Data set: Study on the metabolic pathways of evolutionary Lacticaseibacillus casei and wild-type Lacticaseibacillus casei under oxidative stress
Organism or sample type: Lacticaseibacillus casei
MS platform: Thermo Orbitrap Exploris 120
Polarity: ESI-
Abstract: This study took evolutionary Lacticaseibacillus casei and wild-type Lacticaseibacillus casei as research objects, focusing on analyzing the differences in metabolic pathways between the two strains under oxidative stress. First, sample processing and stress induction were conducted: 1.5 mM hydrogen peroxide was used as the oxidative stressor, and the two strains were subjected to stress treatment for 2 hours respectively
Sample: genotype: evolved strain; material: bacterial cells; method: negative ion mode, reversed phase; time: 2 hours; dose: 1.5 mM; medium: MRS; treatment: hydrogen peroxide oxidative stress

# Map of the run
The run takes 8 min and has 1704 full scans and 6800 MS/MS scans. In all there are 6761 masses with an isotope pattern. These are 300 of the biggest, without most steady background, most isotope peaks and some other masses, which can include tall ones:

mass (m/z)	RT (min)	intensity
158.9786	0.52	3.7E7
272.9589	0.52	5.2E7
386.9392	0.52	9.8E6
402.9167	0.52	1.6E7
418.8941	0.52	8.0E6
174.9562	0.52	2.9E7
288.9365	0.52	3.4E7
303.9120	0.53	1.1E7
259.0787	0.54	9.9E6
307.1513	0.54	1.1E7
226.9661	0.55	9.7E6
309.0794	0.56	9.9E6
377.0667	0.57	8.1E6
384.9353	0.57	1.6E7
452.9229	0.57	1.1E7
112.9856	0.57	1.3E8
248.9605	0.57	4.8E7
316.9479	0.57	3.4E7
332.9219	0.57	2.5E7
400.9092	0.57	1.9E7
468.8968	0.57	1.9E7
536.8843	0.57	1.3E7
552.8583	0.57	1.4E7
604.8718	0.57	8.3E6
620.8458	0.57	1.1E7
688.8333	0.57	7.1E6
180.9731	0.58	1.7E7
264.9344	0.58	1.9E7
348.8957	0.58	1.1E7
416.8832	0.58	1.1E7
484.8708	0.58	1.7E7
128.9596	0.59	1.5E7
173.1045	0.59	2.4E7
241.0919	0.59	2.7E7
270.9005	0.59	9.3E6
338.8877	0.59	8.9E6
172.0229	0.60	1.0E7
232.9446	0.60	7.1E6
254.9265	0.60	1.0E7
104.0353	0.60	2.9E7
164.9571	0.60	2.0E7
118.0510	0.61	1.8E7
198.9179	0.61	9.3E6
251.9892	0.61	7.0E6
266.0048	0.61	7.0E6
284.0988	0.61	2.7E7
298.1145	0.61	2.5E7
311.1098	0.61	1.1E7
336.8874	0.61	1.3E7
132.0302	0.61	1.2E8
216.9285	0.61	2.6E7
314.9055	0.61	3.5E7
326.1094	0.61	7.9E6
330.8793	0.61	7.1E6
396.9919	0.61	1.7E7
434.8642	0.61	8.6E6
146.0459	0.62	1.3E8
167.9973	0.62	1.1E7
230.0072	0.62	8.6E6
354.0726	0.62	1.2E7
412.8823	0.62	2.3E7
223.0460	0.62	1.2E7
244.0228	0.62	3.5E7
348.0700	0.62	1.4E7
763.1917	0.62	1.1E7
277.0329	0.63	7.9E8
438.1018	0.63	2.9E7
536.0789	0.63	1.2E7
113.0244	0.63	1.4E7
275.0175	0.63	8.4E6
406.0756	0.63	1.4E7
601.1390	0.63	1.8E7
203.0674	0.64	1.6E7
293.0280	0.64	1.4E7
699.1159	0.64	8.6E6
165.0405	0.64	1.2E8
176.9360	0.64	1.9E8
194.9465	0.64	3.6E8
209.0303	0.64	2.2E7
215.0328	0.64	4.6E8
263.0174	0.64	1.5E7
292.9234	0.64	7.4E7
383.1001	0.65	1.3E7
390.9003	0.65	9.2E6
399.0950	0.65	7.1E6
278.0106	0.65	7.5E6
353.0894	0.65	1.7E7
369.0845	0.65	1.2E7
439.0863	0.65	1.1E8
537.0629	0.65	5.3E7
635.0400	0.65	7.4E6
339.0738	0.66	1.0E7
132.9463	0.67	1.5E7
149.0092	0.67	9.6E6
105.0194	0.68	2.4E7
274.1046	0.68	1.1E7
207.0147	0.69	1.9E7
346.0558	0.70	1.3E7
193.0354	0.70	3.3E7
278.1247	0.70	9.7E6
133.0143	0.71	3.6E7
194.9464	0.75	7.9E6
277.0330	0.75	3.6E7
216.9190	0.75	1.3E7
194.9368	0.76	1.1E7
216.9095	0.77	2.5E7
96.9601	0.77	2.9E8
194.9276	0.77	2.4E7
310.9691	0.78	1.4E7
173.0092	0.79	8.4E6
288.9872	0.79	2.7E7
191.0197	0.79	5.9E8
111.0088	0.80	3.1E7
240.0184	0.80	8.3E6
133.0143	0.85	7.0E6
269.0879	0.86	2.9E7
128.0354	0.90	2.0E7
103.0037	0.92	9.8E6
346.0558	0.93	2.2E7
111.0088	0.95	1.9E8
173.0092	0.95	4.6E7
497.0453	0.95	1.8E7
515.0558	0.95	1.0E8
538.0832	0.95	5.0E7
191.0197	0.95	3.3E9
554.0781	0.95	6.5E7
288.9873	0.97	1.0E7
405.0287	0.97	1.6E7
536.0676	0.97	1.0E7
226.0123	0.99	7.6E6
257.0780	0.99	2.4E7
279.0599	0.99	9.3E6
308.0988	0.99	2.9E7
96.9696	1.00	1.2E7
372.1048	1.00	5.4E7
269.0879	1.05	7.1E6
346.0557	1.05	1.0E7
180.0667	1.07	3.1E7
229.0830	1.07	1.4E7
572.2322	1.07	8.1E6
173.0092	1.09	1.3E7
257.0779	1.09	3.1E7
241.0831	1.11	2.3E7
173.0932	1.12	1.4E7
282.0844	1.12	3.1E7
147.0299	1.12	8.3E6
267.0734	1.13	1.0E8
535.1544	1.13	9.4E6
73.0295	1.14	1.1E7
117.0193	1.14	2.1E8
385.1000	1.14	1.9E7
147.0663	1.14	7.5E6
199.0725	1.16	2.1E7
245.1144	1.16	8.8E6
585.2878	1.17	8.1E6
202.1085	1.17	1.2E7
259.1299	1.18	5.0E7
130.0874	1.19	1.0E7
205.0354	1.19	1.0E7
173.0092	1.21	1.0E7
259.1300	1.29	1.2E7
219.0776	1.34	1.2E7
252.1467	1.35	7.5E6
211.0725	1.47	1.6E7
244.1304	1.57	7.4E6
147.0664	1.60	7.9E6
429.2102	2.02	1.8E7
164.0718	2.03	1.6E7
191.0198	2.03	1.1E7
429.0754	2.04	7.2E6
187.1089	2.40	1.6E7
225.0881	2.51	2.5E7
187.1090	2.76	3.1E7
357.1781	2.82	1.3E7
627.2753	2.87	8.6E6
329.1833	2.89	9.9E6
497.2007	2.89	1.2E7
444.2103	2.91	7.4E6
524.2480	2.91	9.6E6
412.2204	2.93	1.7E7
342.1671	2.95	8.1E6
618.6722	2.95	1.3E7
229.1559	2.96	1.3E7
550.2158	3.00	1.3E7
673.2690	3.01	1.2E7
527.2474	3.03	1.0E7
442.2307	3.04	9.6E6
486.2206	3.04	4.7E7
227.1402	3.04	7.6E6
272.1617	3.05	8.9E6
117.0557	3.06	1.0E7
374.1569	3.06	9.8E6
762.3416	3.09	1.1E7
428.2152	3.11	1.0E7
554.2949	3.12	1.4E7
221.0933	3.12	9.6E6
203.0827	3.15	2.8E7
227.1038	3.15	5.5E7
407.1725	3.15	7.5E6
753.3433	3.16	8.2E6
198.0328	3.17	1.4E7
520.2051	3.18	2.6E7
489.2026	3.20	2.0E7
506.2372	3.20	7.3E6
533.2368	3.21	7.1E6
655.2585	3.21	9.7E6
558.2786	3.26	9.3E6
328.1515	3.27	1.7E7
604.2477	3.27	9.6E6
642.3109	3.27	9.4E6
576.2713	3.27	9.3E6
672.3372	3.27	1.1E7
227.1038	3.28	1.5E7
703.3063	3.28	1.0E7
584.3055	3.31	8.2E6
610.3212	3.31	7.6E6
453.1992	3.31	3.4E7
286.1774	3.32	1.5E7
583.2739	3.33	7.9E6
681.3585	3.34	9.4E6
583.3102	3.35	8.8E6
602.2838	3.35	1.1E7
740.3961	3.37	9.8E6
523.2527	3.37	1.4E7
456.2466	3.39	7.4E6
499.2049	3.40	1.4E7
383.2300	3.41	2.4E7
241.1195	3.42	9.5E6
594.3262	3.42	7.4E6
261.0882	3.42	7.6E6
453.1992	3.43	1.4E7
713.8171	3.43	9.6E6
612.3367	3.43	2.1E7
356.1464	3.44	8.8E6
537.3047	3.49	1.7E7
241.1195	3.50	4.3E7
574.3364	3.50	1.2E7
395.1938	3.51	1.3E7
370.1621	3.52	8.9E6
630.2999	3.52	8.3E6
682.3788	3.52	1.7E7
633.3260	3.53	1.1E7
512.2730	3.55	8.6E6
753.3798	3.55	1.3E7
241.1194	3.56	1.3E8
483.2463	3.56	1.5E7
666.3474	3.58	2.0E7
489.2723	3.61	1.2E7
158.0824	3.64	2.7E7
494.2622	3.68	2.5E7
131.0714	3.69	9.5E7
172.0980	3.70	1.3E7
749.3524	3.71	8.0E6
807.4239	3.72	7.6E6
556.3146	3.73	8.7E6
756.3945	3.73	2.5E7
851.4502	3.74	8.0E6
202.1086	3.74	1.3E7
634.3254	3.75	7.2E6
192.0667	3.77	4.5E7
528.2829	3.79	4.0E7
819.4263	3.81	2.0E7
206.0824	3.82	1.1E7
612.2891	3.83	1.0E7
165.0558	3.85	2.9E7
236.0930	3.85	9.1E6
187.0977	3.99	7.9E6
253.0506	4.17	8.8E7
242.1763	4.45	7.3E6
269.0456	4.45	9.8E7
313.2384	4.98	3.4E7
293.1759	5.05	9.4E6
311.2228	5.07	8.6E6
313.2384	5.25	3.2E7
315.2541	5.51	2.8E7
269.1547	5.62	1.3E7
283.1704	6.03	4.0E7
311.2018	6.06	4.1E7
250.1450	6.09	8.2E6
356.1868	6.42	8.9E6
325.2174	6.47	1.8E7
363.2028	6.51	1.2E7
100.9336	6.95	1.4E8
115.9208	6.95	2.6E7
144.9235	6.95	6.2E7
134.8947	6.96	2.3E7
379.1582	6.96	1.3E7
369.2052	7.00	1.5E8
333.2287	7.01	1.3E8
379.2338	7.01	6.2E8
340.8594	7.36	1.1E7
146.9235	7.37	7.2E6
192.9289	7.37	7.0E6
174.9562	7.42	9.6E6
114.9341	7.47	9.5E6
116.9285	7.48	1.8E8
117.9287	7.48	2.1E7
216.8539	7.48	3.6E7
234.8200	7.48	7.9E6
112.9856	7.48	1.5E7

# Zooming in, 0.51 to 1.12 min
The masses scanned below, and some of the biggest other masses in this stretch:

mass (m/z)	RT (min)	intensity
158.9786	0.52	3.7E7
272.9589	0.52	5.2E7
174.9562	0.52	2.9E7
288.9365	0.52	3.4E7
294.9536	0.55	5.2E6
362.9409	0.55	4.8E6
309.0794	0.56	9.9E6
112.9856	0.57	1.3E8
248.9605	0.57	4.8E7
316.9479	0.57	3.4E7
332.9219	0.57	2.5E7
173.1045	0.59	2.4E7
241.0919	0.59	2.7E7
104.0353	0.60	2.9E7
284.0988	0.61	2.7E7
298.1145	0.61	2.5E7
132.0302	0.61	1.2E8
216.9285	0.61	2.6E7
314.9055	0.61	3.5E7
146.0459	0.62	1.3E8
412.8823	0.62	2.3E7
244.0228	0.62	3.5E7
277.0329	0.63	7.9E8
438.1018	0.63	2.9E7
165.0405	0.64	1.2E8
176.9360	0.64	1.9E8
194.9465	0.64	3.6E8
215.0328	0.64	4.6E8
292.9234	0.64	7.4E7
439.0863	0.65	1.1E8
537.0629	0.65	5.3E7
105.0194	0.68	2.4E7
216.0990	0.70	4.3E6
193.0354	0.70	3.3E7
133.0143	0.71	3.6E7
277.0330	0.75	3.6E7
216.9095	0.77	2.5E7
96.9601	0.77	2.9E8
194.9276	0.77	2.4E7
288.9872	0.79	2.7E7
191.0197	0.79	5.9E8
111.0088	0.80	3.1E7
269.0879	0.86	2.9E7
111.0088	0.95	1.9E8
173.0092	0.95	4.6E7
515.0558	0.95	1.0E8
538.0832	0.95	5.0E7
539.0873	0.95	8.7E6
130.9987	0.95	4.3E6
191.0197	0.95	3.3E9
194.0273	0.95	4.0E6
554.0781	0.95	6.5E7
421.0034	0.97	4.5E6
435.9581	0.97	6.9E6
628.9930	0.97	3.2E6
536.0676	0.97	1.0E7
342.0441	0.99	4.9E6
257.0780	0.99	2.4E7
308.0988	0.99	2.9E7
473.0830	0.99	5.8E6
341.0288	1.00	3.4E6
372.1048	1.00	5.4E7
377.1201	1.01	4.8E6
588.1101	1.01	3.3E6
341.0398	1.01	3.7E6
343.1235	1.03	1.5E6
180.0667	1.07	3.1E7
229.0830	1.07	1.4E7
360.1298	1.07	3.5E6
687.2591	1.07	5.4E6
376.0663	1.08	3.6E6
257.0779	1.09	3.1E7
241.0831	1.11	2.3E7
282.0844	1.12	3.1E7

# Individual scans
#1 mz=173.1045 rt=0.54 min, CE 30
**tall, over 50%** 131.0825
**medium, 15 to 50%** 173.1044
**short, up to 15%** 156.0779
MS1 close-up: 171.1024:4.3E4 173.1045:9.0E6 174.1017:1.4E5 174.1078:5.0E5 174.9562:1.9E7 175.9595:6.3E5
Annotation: [M-H]- of C6H14N4O2: Arginine, NC(N)=NCCCC(N)C(=O)O. Estimated probability 0.92. Likely class: Carboxylic acids and derivatives.
Ranked candidates for C6H14N4O2 [M-H]-: 92% Arginine, NC(N)=NCCCC(N)C(=O)O; 8% other
Peaks: 131.0825 C5H11N2O2- loss of CH2N2; 156.0779 C6H10N3O2- loss of NH3; 173.1044 C6H13N4O2- (precursor)

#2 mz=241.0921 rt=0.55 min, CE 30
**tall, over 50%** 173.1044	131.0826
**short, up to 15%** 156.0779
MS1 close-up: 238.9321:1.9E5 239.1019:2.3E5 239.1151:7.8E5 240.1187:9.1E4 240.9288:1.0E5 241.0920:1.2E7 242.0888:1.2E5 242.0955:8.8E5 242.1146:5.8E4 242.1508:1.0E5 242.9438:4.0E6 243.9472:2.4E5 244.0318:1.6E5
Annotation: Elutes with scan 1, and together they fit one molecule, C6H14N4O2, as [M-H]- there and [M-H+HCOONa]- here. Likely Arginine, NC(N)=NCCCC(N)C(=O)O (C6H14N4O2, [M-H+HCOONa]-). This ion alone may not settle the call. Estimated probability 0.80.
Peaks: 131.0826 C5H11N2O2- loss of C2H3N2NaO2; 156.0779 C6H10N3O2- loss of CH4NNaO2; 173.1044 C6H13N4O2- loss of CHNaO2

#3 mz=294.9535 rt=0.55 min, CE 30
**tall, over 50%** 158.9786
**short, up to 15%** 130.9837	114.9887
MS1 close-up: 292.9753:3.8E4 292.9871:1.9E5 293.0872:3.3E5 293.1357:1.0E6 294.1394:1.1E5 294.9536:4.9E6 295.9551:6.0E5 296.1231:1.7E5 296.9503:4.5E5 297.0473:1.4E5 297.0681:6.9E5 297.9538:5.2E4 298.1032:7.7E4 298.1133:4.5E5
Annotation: Reads as inorganic or metal-containing ion. Estimated probability 0.80.

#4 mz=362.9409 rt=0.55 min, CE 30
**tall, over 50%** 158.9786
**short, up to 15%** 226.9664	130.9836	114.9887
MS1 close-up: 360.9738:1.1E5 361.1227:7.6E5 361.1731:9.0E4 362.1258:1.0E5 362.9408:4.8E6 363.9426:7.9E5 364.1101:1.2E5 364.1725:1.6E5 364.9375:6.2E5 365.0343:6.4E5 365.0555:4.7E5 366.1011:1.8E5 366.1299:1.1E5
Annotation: Reads as inorganic or metal-containing ion. Estimated probability 0.80.

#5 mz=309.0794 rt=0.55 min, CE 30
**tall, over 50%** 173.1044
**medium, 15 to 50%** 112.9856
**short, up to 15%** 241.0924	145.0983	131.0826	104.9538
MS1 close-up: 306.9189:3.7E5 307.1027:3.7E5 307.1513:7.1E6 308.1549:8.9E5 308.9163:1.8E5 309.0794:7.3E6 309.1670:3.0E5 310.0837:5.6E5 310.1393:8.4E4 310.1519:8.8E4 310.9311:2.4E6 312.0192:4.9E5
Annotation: No annotation.

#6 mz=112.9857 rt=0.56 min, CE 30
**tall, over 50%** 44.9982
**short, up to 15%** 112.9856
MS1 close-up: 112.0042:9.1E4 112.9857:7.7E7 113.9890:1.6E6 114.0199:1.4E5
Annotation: Best ion formula, uncertain: C2F3O2-. Much of the strong signal is not assigned to this ion.

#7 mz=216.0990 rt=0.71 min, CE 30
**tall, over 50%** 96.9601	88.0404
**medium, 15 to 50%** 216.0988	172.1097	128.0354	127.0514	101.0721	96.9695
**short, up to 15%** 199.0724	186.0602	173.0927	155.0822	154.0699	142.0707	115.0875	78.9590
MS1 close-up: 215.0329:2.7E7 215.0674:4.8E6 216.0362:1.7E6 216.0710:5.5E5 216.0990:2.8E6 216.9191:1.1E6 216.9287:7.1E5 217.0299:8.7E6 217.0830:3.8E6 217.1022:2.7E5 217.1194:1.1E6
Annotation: Ion C8H14N3O4-, likely [M-H]- of C8H15N3O4; structure open. Estimated probability 1.00.
Peaks: 88.0404 C3H6NO2- loss of C5H8N2O2; 101.0721 C4H9N2O- loss of C4H5NO3; 115.0875 C5H11N2O- loss of C3H3NO3; 127.0514 C5H7N2O2- loss of C3H7NO2; 128.0354 C5H6NO3- loss of C3H8N2O; 172.1097 C7H14N3O2- loss of CO2; 173.0927 C7H13N2O3- loss of HNCO; 199.0724 C8H11N2O4- loss of NH3; 216.0988 C8H14N3O4- (precursor)

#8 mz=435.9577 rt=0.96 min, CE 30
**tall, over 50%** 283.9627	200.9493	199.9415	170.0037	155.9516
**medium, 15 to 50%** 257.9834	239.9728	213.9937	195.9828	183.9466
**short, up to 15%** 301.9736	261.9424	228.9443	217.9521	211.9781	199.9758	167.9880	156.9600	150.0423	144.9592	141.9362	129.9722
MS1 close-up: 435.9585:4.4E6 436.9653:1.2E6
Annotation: Reads as inorganic or metal-containing ion. Estimated probability 0.80.

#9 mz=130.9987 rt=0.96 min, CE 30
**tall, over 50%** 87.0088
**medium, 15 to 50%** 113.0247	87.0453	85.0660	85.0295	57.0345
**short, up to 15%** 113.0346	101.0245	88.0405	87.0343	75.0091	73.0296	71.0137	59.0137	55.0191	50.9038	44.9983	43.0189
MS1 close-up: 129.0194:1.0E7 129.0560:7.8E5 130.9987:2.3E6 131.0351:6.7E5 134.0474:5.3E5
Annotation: Ion C4H3O5-, likely [M-H]- of C4H4O5; structure open.

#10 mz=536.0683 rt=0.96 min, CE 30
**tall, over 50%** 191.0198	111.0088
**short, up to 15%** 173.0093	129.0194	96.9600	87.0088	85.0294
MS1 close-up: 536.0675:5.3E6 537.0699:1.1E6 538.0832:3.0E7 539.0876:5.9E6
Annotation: Ion C16H19N5O14P-, likely [M-H]- of C16H20N5O14P; structure open. Estimated probability 0.78.
Ranked candidates for C16H20N5O14P [M-H]-: 16% Nc1nc2c(ncn2C2OC(COP(=O)(O)OC(=O)CC(O)(CC(=O)O)C(=O)O)C(O)C2O)c(=O)[nH]1 (in silico); 84% other
Peaks: 87.0088 C3H3O3-; 111.0088 C5H3O3-; 173.0093 C6H5O6-; 191.0198 C6H7O7-

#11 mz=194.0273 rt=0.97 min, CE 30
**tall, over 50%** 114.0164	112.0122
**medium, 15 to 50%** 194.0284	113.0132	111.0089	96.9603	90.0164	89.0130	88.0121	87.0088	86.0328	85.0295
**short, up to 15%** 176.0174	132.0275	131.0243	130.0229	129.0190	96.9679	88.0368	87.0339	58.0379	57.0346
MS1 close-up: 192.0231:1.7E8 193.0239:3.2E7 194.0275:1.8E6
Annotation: No annotation.

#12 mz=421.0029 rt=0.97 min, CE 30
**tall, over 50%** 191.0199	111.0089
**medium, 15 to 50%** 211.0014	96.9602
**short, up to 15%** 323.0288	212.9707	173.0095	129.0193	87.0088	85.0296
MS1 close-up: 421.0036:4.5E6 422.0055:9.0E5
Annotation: By mass alone: 173.0095 C6H5O6-, 111.0089 C5H3O3-, 87.0088 C3H3O3-.

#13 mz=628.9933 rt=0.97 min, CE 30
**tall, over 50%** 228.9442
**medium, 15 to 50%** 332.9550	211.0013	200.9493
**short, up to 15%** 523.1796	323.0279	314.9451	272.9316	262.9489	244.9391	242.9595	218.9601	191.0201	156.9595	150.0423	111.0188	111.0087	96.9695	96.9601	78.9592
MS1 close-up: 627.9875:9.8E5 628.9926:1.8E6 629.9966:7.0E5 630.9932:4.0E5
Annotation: Reads as inorganic or metal-containing ion. Estimated probability 0.80.

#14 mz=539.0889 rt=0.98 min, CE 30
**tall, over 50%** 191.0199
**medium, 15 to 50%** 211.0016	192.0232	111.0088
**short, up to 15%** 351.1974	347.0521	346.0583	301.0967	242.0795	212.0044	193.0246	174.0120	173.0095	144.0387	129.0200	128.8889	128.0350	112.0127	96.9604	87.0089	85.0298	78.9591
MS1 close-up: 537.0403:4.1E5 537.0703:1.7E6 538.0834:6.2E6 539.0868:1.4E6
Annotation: By mass alone: 173.0095 C6H5O6-, 111.0088 C5H3O3-, 87.0089 C3H3O3-.

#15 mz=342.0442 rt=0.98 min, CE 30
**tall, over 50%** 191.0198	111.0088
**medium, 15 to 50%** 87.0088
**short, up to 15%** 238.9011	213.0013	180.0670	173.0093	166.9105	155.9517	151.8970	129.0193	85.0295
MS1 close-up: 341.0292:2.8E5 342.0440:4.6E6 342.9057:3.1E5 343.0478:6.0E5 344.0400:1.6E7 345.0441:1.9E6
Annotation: By mass alone: 173.0093 C6H5O6-, 111.0088 C5H3O3-, 87.0088 C3H3O3-.

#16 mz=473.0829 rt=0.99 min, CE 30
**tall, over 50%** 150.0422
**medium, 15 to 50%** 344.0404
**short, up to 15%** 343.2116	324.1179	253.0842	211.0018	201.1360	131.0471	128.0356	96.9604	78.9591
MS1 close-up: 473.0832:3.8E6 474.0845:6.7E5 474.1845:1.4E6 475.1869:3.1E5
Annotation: Precursor loses C5H7NO3 to 344.0404. By mass alone: 128.0356 C5H6NO3-.

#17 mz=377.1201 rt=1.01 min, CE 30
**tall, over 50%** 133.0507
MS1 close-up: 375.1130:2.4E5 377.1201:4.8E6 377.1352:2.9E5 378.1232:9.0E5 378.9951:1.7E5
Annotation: Likely N-acetyl-dl-glutamic acid, CC(=O)NC(CCC(=O)O)C(=O)O (C7H11NO5, [2M-H]-). Estimated probability 0.86. Likely class: Carboxylic acids and derivatives. This ion alone may not settle the call.
Peaks: 133.0507 C5H9O4-

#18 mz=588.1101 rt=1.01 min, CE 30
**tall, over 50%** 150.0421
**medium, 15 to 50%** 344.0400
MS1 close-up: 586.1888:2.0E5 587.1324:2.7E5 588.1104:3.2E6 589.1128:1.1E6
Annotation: Ion C19H23N7O13P-, likely [M-H]- of C19H24N7O13P; structure open. Estimated probability 0.72. Likely class: Purine nucleotides.
Ranked candidates for C19H24N7O13P [M-H]-: 15% N=c1nc(O)c2ncn(C3OC(COP(=O)(O)OC4C(O)C(CO)OC4n4ccc(O)nc4=O)C(O)C3O)c2[nH]1; 10% Nc1nc2c(ncn2C2OC(CO)C(OP(=O)(O)OCC3OC(n4ccc(=O)[nH]c4=O)C(O)C3O)C2O)c(=O)[nH]1; 5% Nc1nc2c(ncn2C2OC(COP(=O)(O)OC3C(CO)OC(n4ccc(=O)[nH]c4=O)C3O)C(O)C2O)c(=O)[nH]1; 70% other
Peaks: 150.0421 C5H4N5O-; 344.0400 C10H11N5O7P-

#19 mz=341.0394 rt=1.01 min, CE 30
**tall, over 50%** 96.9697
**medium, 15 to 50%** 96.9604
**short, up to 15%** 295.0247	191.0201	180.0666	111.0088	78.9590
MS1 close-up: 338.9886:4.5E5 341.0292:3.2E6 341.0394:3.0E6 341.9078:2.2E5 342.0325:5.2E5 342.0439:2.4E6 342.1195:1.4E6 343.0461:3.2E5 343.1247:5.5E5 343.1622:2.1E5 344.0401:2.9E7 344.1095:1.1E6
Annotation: Reads as inorganic or metal-containing ion. Estimated probability 0.80. The spectrum may be mixed.

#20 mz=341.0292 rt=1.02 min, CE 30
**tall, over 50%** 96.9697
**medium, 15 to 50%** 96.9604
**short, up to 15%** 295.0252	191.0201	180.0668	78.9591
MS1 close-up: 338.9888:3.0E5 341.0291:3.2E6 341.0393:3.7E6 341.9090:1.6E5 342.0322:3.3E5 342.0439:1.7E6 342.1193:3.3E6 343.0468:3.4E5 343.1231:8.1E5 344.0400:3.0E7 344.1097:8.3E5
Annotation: Reads as inorganic or metal-containing ion. This scan alone may not settle the call. Estimated probability 0.78. The spectrum may be mixed.

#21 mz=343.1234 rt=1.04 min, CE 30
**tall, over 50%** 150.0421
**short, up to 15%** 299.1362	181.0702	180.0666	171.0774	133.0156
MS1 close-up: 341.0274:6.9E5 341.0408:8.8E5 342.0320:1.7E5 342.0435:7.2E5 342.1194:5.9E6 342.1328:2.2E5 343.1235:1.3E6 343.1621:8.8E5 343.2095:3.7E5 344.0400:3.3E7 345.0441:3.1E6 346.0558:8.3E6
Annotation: Best ion formula, uncertain: C15H20NO8-. The selected precursor is its M+1 isotope peak.

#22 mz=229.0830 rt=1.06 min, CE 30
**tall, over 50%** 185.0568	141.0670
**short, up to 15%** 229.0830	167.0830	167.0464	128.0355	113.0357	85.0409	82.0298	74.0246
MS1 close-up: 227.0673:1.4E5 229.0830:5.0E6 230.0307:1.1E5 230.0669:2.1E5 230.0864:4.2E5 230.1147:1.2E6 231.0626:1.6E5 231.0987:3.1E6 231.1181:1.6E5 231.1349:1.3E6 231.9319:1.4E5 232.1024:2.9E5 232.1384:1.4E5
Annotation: Likely CC(O)C(NC(=O)C1CCC(=O)N1)C(=O)O or a close isomer (C9H14N2O5, [M-H]-). Estimated probability 0.73. Likely class: Carboxylic acids and derivatives.
Peaks: 128.0355 C5H6NO3- loss of C4H7NO2; 141.0670 C6H9N2O2- loss of C3H4O3; 167.0464 C7H7N2O3- loss of C2H6O2; 185.0568 C7H9N2O4- loss of C2H4O; 229.0830 C9H13N2O5- (precursor)

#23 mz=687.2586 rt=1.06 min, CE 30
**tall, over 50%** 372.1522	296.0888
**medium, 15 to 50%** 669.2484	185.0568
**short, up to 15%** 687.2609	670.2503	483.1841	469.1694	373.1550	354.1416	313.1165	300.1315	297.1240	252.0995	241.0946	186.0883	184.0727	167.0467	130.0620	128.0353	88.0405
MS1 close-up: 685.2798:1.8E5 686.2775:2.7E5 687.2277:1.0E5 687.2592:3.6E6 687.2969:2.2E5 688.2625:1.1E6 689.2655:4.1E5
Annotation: Ion C26H39N8O14-, likely [M-H]- of C26H40N8O14; structure open. Estimated probability 0.82.
Peaks: 128.0353 C5H6NO3-; 130.0620 C4H8N3O2-; 185.0568 C7H9N2O4-; 186.0883 C7H12N3O3-; 296.0888 C12H14N3O6-; 669.2484 C26H37N8O13- loss of H2O; 687.2609 C26H39N8O14- (precursor)

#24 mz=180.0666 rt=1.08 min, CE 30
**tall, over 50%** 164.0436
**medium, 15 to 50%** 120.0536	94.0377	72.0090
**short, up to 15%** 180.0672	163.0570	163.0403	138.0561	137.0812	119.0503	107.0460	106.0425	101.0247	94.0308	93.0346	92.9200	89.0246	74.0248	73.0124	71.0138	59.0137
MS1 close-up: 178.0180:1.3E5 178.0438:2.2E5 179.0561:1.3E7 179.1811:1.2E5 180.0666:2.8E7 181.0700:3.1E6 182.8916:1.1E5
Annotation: The ion is C9H10NO3-. May be an in-source fragment. Much of the strong signal is not assigned to this ion.

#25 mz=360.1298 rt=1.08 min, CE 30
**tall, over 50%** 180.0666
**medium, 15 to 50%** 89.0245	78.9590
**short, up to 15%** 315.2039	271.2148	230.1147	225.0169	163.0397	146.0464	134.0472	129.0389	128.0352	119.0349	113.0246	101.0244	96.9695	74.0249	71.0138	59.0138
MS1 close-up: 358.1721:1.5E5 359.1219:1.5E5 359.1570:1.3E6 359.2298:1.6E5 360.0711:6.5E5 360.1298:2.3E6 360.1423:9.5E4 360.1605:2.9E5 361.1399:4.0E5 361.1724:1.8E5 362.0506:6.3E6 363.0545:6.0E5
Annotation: Best ion formula, uncertain: C15H22NO9-. This ion alone may not settle the call. Estimated probability 0.83.
Peaks: 59.0138 C2H3O2-; 71.0138 C3H3O2-; 89.0245 C3H5O3-; 101.0244 C4H5O3-; 119.0349 C4H7O4-; 128.0352 C5H6NO3-; 180.0666 C9H10NO3- loss of C6H12O6

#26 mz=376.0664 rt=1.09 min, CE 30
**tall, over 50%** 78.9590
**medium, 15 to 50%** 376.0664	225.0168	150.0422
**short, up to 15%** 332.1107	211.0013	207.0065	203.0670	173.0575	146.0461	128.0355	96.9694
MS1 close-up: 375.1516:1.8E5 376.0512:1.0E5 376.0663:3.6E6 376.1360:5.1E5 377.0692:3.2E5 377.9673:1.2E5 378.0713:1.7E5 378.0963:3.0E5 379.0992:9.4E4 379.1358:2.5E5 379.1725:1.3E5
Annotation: [M-H]- of C11H16N5O8P; a weak lead is COC1C(COP(=O)(O)O)OC(n2cnc3c(=O)[nH]c(N)nc32)C1O or something close to it. Estimated probability 0.51.
Peaks: 78.9590 O3P-; 96.9694 H2O4P-; 128.0355 C5H6NO3-; 146.0461 C5H8NO4-; 150.0422 C5H4N5O-; 211.0013 C5H8O7P- loss of C6H7N5O; 225.0168 C6H10O7P- loss of C5H5N5O; 376.0664 C11H15N5O8P- (precursor)

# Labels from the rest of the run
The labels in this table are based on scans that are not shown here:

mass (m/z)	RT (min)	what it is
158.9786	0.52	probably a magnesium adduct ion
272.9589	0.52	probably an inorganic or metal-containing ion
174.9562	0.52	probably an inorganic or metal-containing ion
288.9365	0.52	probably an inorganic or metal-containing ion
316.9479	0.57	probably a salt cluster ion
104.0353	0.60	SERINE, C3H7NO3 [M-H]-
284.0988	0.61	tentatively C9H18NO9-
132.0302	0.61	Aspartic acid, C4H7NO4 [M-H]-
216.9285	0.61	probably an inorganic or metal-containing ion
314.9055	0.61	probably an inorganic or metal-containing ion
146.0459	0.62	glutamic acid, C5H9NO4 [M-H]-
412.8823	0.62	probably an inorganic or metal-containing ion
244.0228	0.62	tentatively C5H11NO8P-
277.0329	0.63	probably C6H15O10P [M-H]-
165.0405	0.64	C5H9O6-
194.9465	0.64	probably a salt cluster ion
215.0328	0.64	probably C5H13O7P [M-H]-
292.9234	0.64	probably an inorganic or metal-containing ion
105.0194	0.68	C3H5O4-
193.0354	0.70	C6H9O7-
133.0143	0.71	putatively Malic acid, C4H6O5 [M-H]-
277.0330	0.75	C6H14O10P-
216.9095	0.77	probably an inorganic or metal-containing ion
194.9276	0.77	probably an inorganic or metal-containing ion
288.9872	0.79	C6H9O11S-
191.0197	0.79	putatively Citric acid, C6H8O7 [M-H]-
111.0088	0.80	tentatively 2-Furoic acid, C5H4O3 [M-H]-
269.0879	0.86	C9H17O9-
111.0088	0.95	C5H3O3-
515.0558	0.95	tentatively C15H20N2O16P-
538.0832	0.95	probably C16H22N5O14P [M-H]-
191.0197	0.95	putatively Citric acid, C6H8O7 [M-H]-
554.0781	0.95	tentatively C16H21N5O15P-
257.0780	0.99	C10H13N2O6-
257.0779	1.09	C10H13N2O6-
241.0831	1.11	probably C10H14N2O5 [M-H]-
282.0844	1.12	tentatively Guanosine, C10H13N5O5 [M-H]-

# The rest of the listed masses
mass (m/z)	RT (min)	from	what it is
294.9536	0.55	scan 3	probably an inorganic or metal-containing ion
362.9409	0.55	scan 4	probably an inorganic or metal-containing ion
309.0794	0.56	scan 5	unknown
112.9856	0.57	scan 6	tentatively C2F3O2- (the spectrum may be mixed)
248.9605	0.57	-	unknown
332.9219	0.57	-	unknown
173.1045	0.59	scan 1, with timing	probably [M-H]- of the molecule that gives 241.0919 (likely Arginine)
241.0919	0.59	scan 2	likely Arginine, C6H14N4O2 [M-H+HCOONa]-
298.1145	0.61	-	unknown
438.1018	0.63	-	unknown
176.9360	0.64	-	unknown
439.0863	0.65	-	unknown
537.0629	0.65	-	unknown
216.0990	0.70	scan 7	probably C8H15N3O4 [M-H]-
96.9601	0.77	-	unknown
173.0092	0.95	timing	probably [M-H-H2O]- of the molecule that gives 191.0197 (putatively Citric acid)
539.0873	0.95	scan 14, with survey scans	probably an isotope peak of 538.0832
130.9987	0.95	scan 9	probably C4H4O5 [M-H]-
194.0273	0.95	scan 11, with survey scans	probably an isotope peak of 191.0197
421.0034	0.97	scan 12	unknown
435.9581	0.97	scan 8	probably an inorganic or metal-containing ion
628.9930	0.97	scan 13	probably an inorganic or metal-containing ion
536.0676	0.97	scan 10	probably C16H20N5O14P [M-H]-
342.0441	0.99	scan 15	unknown
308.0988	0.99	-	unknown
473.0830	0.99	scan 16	unknown
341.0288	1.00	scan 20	probably an inorganic or metal-containing ion
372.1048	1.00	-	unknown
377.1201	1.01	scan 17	likely N-acetyl-dl-glutamic acid, C7H11NO5 [2M-H]-
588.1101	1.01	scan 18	probably C19H24N7O13P [M-H]-
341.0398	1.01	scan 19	probably an inorganic or metal-containing ion
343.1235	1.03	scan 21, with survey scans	probably an isotope peak of 342.1193
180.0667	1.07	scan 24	probably C9H10NO3- (the spectrum may be mixed)
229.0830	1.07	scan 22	likely CC(O)C(NC(=O)C1CCC(=O)N1)C(=O)O or an isomer, C9H14N2O5 [M-H]-
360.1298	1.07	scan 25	tentatively C15H22NO9-
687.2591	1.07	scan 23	probably C26H40N8O14 [M-H]-
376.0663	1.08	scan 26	tentatively COC1C(COP(=O)(O)O)OC(n2cnc3c(=O)[nH]c(N)nc32)C1O or an isomer, C11H16N5O8P [M-H]-

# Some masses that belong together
- At 0.59 min, 2 masses probably come from one molecule, likely Arginine (C6H14N4O2): 241.0919 [M-H+HCOONa]- and 173.1045 [M-H]-.
- At 0.95 min, 2 masses probably come from one molecule, putatively Citric acid (C6H8O7): 191.0197 [M-H]- and 173.0092 [M-H-H2O]-.